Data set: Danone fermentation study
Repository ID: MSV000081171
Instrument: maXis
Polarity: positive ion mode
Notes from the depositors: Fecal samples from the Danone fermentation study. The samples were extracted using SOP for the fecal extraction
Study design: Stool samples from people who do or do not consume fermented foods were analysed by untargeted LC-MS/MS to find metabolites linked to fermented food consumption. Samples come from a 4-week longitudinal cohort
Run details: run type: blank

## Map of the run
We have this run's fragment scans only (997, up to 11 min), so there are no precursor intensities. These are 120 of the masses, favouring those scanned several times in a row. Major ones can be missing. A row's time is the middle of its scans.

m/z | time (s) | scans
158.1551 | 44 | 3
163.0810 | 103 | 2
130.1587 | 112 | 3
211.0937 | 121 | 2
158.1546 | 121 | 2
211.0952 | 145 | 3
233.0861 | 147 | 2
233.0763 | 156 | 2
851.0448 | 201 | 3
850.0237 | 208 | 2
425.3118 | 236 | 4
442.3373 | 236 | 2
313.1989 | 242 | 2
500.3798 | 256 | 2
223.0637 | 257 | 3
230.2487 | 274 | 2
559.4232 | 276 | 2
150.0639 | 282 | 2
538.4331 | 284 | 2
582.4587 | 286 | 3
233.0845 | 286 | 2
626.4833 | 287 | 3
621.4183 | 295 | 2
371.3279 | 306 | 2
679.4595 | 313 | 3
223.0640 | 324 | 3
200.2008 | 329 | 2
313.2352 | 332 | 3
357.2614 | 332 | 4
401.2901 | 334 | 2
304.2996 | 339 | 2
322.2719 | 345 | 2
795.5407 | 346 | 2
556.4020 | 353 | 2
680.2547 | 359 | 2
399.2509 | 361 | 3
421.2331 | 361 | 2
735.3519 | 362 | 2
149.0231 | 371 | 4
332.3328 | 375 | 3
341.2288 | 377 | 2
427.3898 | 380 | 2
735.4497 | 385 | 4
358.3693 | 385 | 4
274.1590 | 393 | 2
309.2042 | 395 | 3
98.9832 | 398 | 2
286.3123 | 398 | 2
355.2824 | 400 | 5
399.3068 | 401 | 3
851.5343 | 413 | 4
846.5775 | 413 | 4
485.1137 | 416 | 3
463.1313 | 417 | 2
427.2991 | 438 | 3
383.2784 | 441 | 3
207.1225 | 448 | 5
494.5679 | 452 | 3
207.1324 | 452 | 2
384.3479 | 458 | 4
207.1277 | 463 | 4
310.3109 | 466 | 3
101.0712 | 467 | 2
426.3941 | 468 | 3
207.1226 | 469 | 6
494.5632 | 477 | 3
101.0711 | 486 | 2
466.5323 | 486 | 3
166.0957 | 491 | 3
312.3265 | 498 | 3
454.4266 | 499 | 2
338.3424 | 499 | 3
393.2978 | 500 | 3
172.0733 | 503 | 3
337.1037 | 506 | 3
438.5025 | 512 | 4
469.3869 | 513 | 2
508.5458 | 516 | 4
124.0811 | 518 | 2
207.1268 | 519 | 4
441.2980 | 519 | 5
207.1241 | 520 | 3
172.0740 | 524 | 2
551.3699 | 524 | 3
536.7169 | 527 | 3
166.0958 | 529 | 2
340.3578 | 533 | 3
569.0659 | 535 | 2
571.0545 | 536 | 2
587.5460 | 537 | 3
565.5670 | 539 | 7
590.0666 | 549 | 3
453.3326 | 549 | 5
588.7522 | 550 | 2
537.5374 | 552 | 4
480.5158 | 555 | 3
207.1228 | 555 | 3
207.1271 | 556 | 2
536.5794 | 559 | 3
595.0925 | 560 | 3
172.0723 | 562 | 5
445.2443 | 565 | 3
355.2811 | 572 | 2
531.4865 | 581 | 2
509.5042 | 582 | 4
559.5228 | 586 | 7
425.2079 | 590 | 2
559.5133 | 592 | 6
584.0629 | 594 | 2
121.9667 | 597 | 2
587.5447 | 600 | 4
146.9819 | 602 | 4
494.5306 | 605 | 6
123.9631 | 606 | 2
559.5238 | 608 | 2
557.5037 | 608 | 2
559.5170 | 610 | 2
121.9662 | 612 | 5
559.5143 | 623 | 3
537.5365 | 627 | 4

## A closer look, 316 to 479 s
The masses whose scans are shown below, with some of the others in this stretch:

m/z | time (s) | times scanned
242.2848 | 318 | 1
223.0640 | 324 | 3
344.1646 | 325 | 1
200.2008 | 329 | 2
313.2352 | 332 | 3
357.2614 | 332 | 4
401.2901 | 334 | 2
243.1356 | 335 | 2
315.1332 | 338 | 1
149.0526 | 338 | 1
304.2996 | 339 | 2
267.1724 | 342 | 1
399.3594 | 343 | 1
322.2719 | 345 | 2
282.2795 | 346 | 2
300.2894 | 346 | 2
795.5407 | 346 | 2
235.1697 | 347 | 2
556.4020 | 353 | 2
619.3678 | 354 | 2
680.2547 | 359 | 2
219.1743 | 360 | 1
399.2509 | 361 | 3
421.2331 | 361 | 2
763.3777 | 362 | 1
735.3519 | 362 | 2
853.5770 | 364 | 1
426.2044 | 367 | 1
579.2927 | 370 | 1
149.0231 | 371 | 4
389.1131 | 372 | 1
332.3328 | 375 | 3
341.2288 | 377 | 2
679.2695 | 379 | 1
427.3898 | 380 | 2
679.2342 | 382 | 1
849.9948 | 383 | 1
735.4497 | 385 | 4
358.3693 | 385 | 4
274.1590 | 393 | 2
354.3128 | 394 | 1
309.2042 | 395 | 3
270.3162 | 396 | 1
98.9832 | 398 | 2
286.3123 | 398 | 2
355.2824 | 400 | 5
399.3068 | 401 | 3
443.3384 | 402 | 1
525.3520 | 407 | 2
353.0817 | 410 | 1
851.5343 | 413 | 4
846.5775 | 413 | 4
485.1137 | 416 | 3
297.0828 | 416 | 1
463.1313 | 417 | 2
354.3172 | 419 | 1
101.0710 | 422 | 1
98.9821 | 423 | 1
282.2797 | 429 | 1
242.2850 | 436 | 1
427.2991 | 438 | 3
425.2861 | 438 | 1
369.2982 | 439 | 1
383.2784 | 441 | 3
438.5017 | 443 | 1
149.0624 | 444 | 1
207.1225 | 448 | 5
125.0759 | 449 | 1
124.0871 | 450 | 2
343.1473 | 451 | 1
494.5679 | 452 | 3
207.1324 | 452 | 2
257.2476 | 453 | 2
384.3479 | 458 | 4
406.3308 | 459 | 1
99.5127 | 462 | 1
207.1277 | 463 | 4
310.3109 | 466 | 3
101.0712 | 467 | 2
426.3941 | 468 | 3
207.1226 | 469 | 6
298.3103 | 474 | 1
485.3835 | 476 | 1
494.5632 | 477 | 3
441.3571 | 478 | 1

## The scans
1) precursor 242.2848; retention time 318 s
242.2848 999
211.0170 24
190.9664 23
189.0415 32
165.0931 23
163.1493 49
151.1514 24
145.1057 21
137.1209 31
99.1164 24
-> Best ion formula, uncertain: C16H36N+.

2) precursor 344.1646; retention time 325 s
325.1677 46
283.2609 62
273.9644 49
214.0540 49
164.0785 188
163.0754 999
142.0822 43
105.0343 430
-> Tentative formulas, best first: C23H22NO2+ 0.31.

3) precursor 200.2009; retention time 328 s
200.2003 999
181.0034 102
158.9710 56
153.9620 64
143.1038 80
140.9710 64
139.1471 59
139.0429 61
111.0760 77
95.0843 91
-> Best ion formula, uncertain: C12H26NO+.

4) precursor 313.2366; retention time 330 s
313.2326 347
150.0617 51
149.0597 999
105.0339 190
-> Tentative formulas, best first: C18H33O4+ 0.89. If right, neutral C18H32O4, [M+H]+. If C18H33O4+: fragment formulas: 149.0597 C9H9O2+, 105.0339 C7H5O+.

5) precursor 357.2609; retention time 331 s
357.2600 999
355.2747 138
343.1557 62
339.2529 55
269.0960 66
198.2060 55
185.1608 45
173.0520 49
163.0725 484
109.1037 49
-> Not annotated.

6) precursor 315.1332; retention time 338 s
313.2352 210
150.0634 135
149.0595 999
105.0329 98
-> Tentative formulas, best first: C17H19N2O4+ 0.35.

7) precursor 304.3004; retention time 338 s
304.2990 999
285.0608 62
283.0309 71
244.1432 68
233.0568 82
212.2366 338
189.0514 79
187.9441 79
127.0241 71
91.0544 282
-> The ion is C21H38N+.

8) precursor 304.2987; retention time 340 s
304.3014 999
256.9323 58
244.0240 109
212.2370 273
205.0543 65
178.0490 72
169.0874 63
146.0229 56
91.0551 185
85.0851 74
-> The ion is C21H38N+.

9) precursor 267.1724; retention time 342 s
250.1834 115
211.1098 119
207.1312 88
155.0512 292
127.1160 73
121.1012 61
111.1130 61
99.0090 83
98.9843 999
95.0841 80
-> Losses from the precursor: C4H8 to 211.1098. Small ions: 121.1012 C9H13+. Tentative formulas, best first: C12H28O4P+ 0.16.

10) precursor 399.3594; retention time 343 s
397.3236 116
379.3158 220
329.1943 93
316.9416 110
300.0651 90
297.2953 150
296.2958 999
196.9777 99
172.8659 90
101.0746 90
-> Best ion formula, uncertain: C23H47N2O3+.
Structure candidates for C23H46N2O3 [M+H]+, most likely first: pendecamaine, CCCCCCCCCCCCCCCC(=O)NCCC[N+](C)(C)CC(=O)[O-] (0.49); not listed (0.51)
Fragment ions: 296.2958: C19H38NO+

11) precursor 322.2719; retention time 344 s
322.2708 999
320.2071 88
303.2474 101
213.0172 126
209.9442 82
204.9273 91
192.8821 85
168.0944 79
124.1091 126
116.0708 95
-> The ion is C18H37NNaO2+. Another ion of the same compound would help confirm this.

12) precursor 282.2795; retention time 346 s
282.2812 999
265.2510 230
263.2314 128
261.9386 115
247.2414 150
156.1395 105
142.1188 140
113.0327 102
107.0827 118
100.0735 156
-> Losses from the precursor: H2O + NH3 to 247.2414.

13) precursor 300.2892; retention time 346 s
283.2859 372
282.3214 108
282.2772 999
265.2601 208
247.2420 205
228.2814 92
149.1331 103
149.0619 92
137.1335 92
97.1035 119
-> Likely formula C18H37NO2 ([M+H]+, ion C18H38NO2+).
Fragment ions: 282.2772: C18H36NO+ (H2O lost); 247.2420: C18H31+ (2 H2O + NH3 lost); 149.1331: C11H17+

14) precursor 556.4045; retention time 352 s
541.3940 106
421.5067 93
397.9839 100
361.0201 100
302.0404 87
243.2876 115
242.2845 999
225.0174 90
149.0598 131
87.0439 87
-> Small ions: 87.0439 C4H7O2+. Tentative formulas, best first: C27H58NO10+ 0.13.

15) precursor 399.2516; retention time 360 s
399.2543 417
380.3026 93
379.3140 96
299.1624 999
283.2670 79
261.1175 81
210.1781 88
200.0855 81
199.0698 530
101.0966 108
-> [M+H]+ of C18H39O7P; best candidate, uncertain: Tri(butoxyethyl)phosphate, CCCCOCCOP(=O)(OCCOCCCC)OCCOCCCC. Class: Organic phosphoric acids and derivatives.
Structure candidates for C18H39O7P [M+H]+, most likely first: Tri(butoxyethyl)phosphate, CCCCOCCOP(=O)(OCCOCCCC)OCCOCCCC (0.68); tris[1-(2-methylpropoxy)ethyl] phosphate, CC(C)COC(C)OP(=O)(OC(C)OCC(C)C)OC(C)OCC(C)C (0.11); not listed (0.21)
Fragment ions: 399.2543: precursor; 299.1624: C12H28O6P+; 101.0966: C6H13O+

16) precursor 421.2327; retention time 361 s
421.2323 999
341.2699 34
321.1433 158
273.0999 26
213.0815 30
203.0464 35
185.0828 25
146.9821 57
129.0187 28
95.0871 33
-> Comes out with scan 15, and the two masses fit one molecule, C18H39O7P, as [M+H]+ there and [M+Na]+ here. [M+Na]+ of C18H39O7P; best candidate, uncertain: Tri(butoxyethyl)phosphate, CCCCOCCOP(=O)(OCCOCCCC)OCCOCCCC.

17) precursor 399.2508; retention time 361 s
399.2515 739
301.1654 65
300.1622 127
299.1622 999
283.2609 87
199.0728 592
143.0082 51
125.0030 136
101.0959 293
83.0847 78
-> [M+H]+ of C18H39O7P, probably Tri(butoxyethyl)phosphate, CCCCOCCOP(=O)(OCCOCCCC)OCCOCCCC. Class: Organic phosphoric acids and derivatives.
Structure candidates for C18H39O7P [M+H]+, most likely first: Tri(butoxyethyl)phosphate, CCCCOCCOP(=O)(OCCOCCCC)OCCOCCCC (0.87); tris[2-(2-methylpropoxy)ethyl] phosphate, CC(C)COCCOP(=O)(OCCOCC(C)C)OCCOCC(C)C (0.03); not listed (0.10)
Fragment ions: 399.2515: precursor; 299.1622: C12H28O6P+ from *OP(=O)(OCCOCCCC)OCCOCCCC; 199.0728: C6H16O5P+; 101.0959: C6H13O+ from *CCOCCCC; 83.0847: C6H11+

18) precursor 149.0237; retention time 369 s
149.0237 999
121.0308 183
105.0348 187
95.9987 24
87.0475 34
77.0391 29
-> Best ion formula, uncertain: C8H5O3+.

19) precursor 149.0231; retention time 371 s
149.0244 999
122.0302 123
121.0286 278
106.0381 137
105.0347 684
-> Best ion formula, uncertain: C8H5O3+. The call may need more than this one scan.

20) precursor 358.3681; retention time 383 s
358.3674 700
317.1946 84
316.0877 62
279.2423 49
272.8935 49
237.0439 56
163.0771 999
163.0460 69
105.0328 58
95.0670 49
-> Best ion formula, uncertain: C22H48NO2+. Much of the strong signal is not assigned to this ion.

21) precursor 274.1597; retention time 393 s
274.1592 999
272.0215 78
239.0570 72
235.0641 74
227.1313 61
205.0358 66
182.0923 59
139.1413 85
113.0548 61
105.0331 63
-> Best ion formula, uncertain: C20H20N+. A better scan would help confirm this.

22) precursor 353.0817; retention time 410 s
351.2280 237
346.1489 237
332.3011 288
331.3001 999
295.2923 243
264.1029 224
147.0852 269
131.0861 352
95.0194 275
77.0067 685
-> Small ions: 131.0861 C10H11+.

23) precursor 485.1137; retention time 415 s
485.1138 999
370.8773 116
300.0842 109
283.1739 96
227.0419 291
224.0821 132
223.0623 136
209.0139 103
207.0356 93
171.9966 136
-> Best ion formula, uncertain: C23H21F3N2NaO3S+. Another ion of the same compound would help confirm this.

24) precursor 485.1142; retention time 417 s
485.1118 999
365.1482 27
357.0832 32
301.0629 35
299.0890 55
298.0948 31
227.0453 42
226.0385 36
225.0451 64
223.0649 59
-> Best ion formula, uncertain: C23H21F3N2NaO3S+. Another ion of the same compound would help confirm this.

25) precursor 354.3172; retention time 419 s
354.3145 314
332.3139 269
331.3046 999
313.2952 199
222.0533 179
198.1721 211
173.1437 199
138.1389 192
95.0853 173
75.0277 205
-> Small ions: 95.0853 C7H11+.

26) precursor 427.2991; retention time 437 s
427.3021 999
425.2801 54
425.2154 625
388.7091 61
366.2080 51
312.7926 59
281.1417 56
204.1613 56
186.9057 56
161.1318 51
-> Small ions: 161.1318 C12H17+.

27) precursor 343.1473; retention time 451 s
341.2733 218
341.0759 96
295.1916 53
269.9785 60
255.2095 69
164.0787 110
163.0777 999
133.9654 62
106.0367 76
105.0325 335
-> Tentative formulas, best first: C19H23N2O2S+ 0.14.

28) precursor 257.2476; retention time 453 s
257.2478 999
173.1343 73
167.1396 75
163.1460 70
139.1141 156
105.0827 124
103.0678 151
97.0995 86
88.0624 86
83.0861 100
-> Likely formula C16H32O2 ([M+H]+, ion C16H33O2+).

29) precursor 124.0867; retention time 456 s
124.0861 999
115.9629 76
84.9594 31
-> Best ion formula, uncertain: C6H10N3+.

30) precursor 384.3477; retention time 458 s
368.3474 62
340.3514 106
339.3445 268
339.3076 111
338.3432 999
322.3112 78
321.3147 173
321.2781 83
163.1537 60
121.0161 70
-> Best ion formula, uncertain: C23H46NO3+.
Fragment ions: 338.3432: C22H44NO+ (CH2O2 lost); 322.3112: C21H40NO+ (C2H6O2 lost); 321.3147: C22H41O+ (CH5NO2 lost); 321.2781: C21H37O2+

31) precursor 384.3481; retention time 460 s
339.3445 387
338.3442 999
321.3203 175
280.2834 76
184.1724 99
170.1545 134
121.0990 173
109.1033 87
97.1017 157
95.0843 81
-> Best ion formula, uncertain: C23H46NO3+.

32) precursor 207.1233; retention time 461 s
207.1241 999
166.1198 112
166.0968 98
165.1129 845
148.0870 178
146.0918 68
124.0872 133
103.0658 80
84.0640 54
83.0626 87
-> Likely formula C10H14N4O ([M+H]+, ion C10H15N4O+).
Fragment ions: 207.1241: precursor; 166.0968: C8H12N3O+ (C2H3N lost); 165.1129: C8H13N4+ (C2H2O lost); 148.0870: C8H10N3+ (C2H5NO lost); 124.0872: C6H10N3+ (C4H5NO lost)

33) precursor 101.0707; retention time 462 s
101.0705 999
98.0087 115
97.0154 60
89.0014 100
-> Best ion formula, uncertain: C4H9N2O+.

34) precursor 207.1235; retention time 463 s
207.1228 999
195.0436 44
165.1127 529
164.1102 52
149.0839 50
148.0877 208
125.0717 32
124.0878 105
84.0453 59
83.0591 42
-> Likely formula C10H14N4O ([M+H]+, ion C10H15N4O+).
Fragment ions: 207.1228: precursor; 165.1127: C8H13N4+ (C2H2O lost); 125.0717: C6H9N2O+ (C4H6N2 lost)

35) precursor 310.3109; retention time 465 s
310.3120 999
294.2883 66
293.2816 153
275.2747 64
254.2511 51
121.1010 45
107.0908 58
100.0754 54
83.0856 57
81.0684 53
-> The ion is C20H40NO+.

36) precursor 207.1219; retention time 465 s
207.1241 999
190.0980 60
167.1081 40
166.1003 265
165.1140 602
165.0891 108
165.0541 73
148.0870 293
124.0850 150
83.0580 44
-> Likely formula C10H14N4O ([M+H]+, ion C10H15N4O+).
Fragment ions: 207.1241: precursor; 190.0980: C10H12N3O+ (NH3 lost); 165.1140: C8H13N4+ (C2H2O lost); 165.0891: C8H11N3O+•; 148.0870: C8H10N3+ (C2H5NO lost)

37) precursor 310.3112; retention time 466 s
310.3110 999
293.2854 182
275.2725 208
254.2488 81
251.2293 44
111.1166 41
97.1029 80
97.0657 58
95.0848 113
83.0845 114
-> Probably FA 20:1 amide, C20H39NO, as [M+H]+.

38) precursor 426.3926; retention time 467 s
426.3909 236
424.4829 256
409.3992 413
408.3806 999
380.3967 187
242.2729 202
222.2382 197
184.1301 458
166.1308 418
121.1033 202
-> Best ion formula, uncertain: C26H52NO3+. A better scan would help confirm this.

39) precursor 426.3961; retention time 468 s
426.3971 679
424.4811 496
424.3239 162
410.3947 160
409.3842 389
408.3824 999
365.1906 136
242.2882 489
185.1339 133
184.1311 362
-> Best ion formula, uncertain: C26H52NO3+. A better scan would help confirm this.

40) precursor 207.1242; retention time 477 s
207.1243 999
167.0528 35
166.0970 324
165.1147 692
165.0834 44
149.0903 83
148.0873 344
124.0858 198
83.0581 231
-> The ion is C10H15N4O+.

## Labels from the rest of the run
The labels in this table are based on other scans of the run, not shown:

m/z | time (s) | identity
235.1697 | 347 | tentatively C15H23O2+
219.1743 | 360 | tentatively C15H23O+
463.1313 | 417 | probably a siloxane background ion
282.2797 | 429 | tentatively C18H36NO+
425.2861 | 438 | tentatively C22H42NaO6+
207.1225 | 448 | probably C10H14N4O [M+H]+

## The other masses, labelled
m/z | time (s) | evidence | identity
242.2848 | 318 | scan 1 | tentatively C16H36N+
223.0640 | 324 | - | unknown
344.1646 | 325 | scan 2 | unknown
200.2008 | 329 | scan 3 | tentatively C12H26NO+
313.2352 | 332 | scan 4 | unknown
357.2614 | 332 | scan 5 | unknown
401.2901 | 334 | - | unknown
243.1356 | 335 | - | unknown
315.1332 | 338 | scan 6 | unknown
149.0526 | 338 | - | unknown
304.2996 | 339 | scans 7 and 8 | probably C21H38N+
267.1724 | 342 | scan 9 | unknown
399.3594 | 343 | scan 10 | tentatively C23H47N2O3+
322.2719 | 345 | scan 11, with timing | probably [M+Na]+ of the molecule that gives 300.2894 (C18H37NO2)
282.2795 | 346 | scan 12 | unknown
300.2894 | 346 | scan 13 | probably C18H37NO2 [M+H]+
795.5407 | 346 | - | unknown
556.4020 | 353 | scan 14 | unknown
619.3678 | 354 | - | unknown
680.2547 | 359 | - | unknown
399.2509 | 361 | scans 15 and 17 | likely Tri(butoxyethyl)phosphate, C18H39O7P [M+H]+, usually a lab contaminant
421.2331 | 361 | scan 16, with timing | probably [M+Na]+ of the molecule that gives 399.2509 (likely Tri(butoxyethyl)phosphate), usually a lab contaminant
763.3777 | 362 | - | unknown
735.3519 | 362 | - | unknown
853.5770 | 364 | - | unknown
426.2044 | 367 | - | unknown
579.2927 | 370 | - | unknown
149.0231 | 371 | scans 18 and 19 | tentatively C8H5O3+
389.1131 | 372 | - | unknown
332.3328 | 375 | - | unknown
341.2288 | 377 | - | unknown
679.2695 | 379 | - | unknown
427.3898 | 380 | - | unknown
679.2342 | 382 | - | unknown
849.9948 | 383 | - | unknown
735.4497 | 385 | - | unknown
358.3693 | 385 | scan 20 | tentatively C22H48NO2+ (the spectrum may be mixed)
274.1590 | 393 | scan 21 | tentatively C20H20N+
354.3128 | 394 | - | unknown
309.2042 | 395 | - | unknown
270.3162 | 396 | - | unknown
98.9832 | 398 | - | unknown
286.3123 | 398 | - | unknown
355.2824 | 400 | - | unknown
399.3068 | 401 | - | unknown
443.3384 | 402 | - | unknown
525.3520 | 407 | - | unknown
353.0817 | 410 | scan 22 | unknown
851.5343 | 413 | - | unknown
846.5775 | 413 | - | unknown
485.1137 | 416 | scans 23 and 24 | tentatively C23H21F3N2NaO3S+
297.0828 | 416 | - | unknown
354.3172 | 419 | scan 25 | unknown
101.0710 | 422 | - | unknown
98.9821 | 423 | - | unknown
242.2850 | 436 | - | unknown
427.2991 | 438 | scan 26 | unknown
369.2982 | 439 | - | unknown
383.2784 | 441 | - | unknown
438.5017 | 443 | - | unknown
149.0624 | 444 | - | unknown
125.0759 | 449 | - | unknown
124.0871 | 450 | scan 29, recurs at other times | tentatively C6H10N3+ (perhaps background, or a peak's tail)
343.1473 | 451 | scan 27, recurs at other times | unknown (perhaps background, or a peak's tail)
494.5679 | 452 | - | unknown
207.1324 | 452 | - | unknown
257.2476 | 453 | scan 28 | probably C16H32O2 [M+H]+
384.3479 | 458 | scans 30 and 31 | tentatively C23H46NO3+
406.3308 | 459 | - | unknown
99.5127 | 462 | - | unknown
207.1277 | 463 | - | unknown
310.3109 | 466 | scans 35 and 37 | likely FA 20:1 amide, C20H39NO [M+H]+, usually a lab contaminant
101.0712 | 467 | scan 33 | tentatively C4H9N2O+
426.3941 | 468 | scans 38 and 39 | tentatively C26H52NO3+
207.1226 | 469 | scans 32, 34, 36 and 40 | probably C10H14N4O [M+H]+
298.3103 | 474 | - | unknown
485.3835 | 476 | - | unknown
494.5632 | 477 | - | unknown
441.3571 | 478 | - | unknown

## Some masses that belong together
- At 346 s, 2 masses probably come from one molecule, C18H37NO2: 300.2894 [M+H]+ and 322.2719 [M+Na]+.
- At 361 s, 2 masses probably come from one molecule, likely Tri(butoxyethyl)phosphate (C18H39O7P), usually a lab contaminant: 399.2509 [M+H]+ and 421.2331 [M+Na]+.